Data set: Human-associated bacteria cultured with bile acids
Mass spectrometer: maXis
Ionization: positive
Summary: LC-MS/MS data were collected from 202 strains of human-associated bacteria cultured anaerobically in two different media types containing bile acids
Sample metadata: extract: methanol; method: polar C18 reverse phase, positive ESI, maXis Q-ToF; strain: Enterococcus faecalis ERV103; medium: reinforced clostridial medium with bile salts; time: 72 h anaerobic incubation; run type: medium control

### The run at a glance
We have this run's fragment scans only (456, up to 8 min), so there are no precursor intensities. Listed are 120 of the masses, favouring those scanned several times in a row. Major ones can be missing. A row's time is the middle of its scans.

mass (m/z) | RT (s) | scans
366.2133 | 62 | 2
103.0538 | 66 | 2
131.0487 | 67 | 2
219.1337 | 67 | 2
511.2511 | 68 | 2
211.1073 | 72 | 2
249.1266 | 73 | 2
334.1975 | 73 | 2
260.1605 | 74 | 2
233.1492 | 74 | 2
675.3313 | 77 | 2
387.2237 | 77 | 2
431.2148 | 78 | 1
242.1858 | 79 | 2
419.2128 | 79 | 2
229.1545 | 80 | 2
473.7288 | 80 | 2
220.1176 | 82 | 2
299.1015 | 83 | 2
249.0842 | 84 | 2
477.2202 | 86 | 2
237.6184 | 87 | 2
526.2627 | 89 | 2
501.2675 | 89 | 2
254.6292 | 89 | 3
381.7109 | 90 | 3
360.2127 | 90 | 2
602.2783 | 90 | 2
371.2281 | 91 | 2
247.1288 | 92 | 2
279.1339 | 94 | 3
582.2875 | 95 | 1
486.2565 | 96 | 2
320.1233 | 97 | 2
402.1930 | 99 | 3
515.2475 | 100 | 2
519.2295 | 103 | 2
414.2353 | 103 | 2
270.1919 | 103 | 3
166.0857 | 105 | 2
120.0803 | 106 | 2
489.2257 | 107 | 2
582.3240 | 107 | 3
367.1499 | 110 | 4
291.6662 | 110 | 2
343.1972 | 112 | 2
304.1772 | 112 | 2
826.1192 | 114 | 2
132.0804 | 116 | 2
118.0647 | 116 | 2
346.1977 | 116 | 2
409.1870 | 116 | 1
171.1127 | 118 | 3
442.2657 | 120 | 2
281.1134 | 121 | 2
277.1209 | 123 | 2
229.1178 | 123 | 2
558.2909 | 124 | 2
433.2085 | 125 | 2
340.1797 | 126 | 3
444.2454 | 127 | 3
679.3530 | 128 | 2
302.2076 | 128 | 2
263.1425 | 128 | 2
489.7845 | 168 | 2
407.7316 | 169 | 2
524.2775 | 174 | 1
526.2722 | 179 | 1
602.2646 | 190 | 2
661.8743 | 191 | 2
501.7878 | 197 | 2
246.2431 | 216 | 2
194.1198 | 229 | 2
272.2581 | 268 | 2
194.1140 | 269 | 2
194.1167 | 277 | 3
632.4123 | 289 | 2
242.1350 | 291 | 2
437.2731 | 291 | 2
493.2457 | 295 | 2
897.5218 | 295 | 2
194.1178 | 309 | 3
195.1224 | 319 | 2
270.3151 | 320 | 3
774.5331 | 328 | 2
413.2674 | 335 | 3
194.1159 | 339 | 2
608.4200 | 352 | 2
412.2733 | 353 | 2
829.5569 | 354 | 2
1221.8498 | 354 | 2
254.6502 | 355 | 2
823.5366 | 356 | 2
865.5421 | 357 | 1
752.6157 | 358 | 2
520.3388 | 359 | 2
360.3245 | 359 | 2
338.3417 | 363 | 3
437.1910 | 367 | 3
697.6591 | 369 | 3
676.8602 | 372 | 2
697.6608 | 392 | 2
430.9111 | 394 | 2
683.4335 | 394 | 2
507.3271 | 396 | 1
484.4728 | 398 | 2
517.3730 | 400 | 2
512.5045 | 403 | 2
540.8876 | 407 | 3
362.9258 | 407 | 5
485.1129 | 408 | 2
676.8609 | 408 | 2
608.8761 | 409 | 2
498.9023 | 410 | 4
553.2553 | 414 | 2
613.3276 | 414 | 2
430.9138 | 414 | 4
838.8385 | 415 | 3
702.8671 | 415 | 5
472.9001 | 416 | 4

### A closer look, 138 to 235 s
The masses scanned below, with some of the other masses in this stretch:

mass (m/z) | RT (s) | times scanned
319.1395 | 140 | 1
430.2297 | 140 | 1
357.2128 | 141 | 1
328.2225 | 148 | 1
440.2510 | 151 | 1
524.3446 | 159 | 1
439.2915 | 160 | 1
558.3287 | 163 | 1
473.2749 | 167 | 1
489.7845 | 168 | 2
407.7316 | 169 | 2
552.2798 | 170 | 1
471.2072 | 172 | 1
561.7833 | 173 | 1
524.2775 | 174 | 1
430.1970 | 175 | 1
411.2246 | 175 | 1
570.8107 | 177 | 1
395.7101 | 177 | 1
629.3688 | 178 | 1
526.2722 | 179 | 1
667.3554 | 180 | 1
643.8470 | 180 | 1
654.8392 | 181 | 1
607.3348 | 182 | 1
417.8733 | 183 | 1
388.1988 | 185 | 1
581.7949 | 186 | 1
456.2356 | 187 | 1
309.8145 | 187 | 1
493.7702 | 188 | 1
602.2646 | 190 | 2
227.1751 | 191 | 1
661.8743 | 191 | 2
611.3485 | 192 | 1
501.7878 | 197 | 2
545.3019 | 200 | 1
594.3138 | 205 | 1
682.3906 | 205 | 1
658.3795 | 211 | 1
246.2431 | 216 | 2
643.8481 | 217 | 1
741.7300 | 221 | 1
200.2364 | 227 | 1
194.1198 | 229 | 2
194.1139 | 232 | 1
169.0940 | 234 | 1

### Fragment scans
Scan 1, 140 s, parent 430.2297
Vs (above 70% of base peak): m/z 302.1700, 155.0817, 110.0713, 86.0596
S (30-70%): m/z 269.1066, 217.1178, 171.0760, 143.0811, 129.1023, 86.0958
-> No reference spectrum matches. Formula: undetermined. By mass alone: 171.0760 C7H11N2O3+, 143.0811 C6H11N2O2+, 129.1023 C6H13N2O+, 86.0958 C5H12N+, 86.0596 C4H8NO+. Commonly read as 86.0958 (leucine or isoleucine immonium), though other structures fit.

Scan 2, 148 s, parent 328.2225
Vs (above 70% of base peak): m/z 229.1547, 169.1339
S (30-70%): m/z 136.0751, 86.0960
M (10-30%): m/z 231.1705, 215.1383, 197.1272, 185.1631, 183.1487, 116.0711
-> Likely formula C16H29N3O4 ([M+H]+, ion C16H30N3O4+). Confidence 0.95. Class: Carboxylic acids and derivatives.
Peak formulas, by exact mass:
86.0960 C5H12N+
116.0711 C5H10NO2+
136.0751 C8H10NO+
169.1339 C9H17N2O+
183.1487 C10H19N2O+
197.1272 C10H17N2O2+
215.1383 C10H19N2O3+
229.1547 C11H21N2O3+ (C5H9NO lost)
231.1705 C11H23N2O3+ (C5H7NO lost)

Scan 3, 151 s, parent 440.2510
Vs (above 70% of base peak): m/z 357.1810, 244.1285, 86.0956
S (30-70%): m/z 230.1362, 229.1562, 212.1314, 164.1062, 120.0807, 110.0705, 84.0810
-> Tentative composition C20H34N5O6+. This scan alone may not settle the call. Confidence 0.72.
Chance of each structure for C20H33N5O6 [M+H]+:
CC(C)CC(NC(=O)C1CCCN1C(=O)CN)C(=O)NCC(=O)N1CCCC1C(=O)O (0.24)
CCC(C)C(NC(=O)C1CCCN1C(=O)CN)C(=O)NCC(=O)N1CCCC1C(=O)O (0.09)
other (0.67)
Peak formulas, by exact mass:
84.0810 C5H10N+
86.0956 C5H12N+
110.0705 C5H8N3+
120.0807 C8H10N+
164.1062 C10H14NO+
212.1314 C14H16N2+•
229.1562 C14H19N3+•
244.1285 C10H18N3O4+

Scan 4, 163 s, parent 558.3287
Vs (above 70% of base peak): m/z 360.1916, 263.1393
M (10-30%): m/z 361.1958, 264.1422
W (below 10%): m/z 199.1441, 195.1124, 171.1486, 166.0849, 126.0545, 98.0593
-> Likely CC(C)C(N)C(=O)NC(C(=O)N1CCCC1C(=O)N1CCCC1C(=O)NC(Cc1ccccc1)C(=O)O)C(C)C or a close isomer (C29H43N5O6, [M+H]+). Confidence 0.78.
Peak formulas, by exact mass:
126.0545 C6H8NO2+
171.1486 C9H19N2O+
195.1124 C10H15N2O2+
199.1441 C10H19N2O2+
263.1393 C14H19N2O3+
360.1916 C19H26N3O4+

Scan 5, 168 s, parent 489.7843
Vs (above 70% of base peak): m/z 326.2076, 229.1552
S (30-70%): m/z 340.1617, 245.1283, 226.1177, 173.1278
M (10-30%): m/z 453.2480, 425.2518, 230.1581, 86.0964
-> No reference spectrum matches. Formula: undetermined. By mass alone: 86.0964 C5H12N+. Commonly read as 86.0964 (leucine or isoleucine immonium), though other structures fit.

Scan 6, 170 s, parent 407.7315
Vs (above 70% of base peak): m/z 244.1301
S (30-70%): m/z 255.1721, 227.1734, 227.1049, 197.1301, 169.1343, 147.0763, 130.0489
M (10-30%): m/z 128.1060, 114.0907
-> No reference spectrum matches. Formula: undetermined. By mass alone: 169.1343 C9H17N2O+, 147.0763 C5H11N2O3+, 130.0489 C5H8NO3+.

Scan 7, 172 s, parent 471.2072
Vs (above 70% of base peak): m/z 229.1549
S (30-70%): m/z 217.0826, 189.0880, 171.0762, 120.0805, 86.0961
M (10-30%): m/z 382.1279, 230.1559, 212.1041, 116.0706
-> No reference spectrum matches. Formula: undetermined. By mass alone: 171.0762 C7H11N2O3+, 120.0805 C8H10N+, 116.0706 C5H10NO2+, 86.0961 C5H12N+. Commonly read as 120.0805 (phenylalanine immonium), 86.0961 (leucine or isoleucine immonium), though other structures fit.

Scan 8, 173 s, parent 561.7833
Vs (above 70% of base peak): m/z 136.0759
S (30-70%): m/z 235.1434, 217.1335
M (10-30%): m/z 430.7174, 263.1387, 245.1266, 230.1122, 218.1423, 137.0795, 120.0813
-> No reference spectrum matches. Formula: undetermined. By mass alone: 136.0759 C8H10NO+, 120.0813 C8H10N+. Commonly read as 136.0759 (tyrosine immonium), though other structures fit.

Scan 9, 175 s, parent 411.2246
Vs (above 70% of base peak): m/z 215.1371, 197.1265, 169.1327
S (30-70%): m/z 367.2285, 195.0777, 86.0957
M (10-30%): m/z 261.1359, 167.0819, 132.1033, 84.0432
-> Tentative composition C19H31N4O6+. This scan alone may not settle the call.

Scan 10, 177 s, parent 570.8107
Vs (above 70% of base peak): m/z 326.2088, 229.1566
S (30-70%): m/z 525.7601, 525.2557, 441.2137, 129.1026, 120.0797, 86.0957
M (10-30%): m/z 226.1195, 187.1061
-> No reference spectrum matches. Formula: undetermined. By mass alone: 129.1026 C6H13N2O+, 86.0957 C5H12N+. Commonly read as 86.0957 (leucine or isoleucine immonium), though other structures fit.

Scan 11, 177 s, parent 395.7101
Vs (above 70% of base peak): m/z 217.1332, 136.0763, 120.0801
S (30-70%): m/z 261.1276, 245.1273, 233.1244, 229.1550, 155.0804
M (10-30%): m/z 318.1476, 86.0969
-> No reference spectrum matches. Formula: undetermined. By mass alone: 136.0763 C8H10NO+, 120.0801 C8H10N+, 86.0969 C5H12N+. Commonly read as 136.0763 (tyrosine immonium), 120.0801 (phenylalanine immonium), 86.0969 (leucine or isoleucine immonium), though other structures fit.

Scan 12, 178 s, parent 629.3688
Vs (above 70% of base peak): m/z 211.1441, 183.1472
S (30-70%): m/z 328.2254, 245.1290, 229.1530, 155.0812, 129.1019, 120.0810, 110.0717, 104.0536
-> Tentative composition C32H49N6O7+. This scan alone may not settle the call. Confidence 0.75.
Chance of each structure for C32H48N6O7 [M+H]+:
CCC(C)C(NC(=O)C1CCCN1C(=O)C(Cc1ccccc1)NC(=O)C1CCCN1C(=O)CN)C(=O)NC(C(=O)O)C(C)C (0.12)
other (0.88)
Peak formulas, by exact mass:
110.0717 C5H8N3+
120.0810 C8H10N+
129.1019 C6H13N2O+
155.0812 C7H11N2O2+
211.1441 C11H19N2O2+
245.1290 C14H17N2O2+

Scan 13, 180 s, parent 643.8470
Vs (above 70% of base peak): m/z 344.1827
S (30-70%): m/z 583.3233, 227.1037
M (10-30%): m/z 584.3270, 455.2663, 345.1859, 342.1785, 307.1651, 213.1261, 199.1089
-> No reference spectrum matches. Formula: undetermined.

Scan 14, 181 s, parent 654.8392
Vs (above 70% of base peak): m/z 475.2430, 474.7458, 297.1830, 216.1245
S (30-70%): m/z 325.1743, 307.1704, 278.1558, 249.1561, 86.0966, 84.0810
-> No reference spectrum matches. Formula: undetermined. By mass alone: 86.0966 C5H12N+, 84.0810 C5H10N+. Commonly read as 86.0966 (leucine or isoleucine immonium), 84.0810 (lysine or pipecolate immonium), though other structures fit.

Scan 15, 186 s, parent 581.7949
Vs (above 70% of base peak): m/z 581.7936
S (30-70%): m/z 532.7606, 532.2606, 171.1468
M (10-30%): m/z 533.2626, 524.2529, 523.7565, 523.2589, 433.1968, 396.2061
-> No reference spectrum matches. Formula: undetermined.

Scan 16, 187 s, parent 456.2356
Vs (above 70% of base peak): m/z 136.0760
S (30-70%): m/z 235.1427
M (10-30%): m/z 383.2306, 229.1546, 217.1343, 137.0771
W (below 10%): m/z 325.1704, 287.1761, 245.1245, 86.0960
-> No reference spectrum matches. Formula: undetermined. By mass alone: 136.0760 C8H10NO+, 86.0960 C5H12N+. Commonly read as 136.0760 (tyrosine immonium), though other structures fit.

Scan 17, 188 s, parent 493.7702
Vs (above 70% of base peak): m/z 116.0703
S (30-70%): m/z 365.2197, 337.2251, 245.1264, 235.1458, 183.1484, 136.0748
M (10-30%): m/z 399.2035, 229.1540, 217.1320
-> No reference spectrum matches. Formula: undetermined. By mass alone: 116.0703 C5H10NO2+.

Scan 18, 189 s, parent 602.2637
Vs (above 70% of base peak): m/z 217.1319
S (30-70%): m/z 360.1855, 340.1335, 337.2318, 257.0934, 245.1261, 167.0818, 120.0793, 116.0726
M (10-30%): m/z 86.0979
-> Likely formula C29H39N5O7S ([M+H]+, ion C29H40N5O7S+). This scan alone may not settle the call. Confidence 0.91.
Chance of each structure for C29H39N5O7S [M+H]+:
CSCCC(NC(=O)C1CCC(=O)N1)C(=O)N1CCCC1C(=O)NC(Cc1ccccc1)C(=O)N1CCCC1C(=O)O (in silico) (0.20)
other (0.80)
Peak formulas, by exact mass:
167.0818 C8H11N2O2+
257.0934 C14H13N2O3+
340.1335 C15H22N3O4S+

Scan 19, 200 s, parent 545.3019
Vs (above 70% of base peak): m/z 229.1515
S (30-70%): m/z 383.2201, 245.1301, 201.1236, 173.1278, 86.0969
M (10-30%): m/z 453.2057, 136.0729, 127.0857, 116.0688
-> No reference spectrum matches. Formula: undetermined. By mass alone: 86.0969 C5H12N+. Commonly read as 86.0969 (leucine or isoleucine immonium), though other structures fit.

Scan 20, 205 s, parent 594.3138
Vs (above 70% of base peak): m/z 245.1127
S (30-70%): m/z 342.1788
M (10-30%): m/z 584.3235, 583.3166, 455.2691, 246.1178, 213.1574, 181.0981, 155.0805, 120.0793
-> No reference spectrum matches. Formula: undetermined.

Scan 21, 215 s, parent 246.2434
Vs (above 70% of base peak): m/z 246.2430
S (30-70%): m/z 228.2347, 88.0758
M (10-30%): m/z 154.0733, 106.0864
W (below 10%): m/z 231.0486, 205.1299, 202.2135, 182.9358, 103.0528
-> The ion is C14H32NO2+.

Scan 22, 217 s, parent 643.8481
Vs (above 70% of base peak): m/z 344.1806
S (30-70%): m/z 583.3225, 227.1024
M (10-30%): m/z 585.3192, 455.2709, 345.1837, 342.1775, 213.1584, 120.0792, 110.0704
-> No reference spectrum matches. Formula: undetermined. By mass alone: 110.0704 C5H8N3+.

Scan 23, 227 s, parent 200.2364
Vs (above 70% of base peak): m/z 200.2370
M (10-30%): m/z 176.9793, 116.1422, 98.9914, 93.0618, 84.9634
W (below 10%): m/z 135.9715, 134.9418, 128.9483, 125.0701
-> Tentative composition C13H30N+. This scan alone may not settle the call.

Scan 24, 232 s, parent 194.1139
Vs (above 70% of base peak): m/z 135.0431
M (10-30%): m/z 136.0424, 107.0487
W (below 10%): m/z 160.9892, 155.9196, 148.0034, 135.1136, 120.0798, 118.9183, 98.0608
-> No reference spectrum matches. Formula: undetermined. By mass alone: 120.0798 C8H10N+.

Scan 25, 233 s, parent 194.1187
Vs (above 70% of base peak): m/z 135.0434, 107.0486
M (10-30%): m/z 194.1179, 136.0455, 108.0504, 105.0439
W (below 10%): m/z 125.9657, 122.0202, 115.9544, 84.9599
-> The ion is C11H16NO2+. This scan alone may not settle the call. Confidence 0.95.
Peak formulas, by exact mass:
107.0486 C7H7O+ (C4H9NO lost)
135.0434 C8H7O2+ (C3H9N lost)
194.1179 C11H16NO2+ precursor

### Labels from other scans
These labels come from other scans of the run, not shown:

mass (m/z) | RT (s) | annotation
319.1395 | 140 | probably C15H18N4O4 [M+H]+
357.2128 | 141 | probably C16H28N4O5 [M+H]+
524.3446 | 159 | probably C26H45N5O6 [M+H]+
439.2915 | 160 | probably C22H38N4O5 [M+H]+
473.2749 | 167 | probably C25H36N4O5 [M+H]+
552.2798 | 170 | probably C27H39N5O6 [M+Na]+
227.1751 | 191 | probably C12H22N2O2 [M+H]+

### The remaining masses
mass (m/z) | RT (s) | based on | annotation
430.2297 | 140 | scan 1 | unknown
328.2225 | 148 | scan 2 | probably C16H29N3O4 [M+H]+
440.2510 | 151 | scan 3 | tentatively C20H34N5O6+
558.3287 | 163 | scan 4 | likely CC(C)C(N)C(=O)NC(C(=O)N1CCCC1C(=O)N1CCCC1C(=O)NC(Cc1ccccc1)C(=O)O)C(C)C or an isomer, C29H43N5O6 [M+H]+
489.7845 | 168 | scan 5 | unknown
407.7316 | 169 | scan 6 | unknown
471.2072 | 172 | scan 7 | unknown
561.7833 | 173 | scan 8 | unknown
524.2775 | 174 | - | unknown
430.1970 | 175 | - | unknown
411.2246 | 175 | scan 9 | tentatively C19H31N4O6+
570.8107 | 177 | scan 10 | unknown
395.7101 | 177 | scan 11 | unknown
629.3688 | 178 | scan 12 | tentatively C32H49N6O7+
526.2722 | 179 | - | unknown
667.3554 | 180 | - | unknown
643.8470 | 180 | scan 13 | unknown
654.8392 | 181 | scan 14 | unknown
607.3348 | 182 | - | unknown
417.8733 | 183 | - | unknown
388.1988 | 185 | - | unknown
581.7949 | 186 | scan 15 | unknown
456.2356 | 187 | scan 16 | unknown
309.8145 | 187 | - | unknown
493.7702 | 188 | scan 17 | unknown
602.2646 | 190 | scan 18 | probably C29H39N5O7S [M+H]+
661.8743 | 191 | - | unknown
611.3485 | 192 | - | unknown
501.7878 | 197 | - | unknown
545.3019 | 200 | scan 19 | unknown
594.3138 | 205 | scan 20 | unknown
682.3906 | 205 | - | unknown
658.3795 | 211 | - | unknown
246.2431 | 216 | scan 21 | probably C14H32NO2+
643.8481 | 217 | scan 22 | unknown
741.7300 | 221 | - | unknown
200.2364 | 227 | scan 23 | tentatively C13H30N+
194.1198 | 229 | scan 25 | probably C11H16NO2+
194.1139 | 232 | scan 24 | unknown
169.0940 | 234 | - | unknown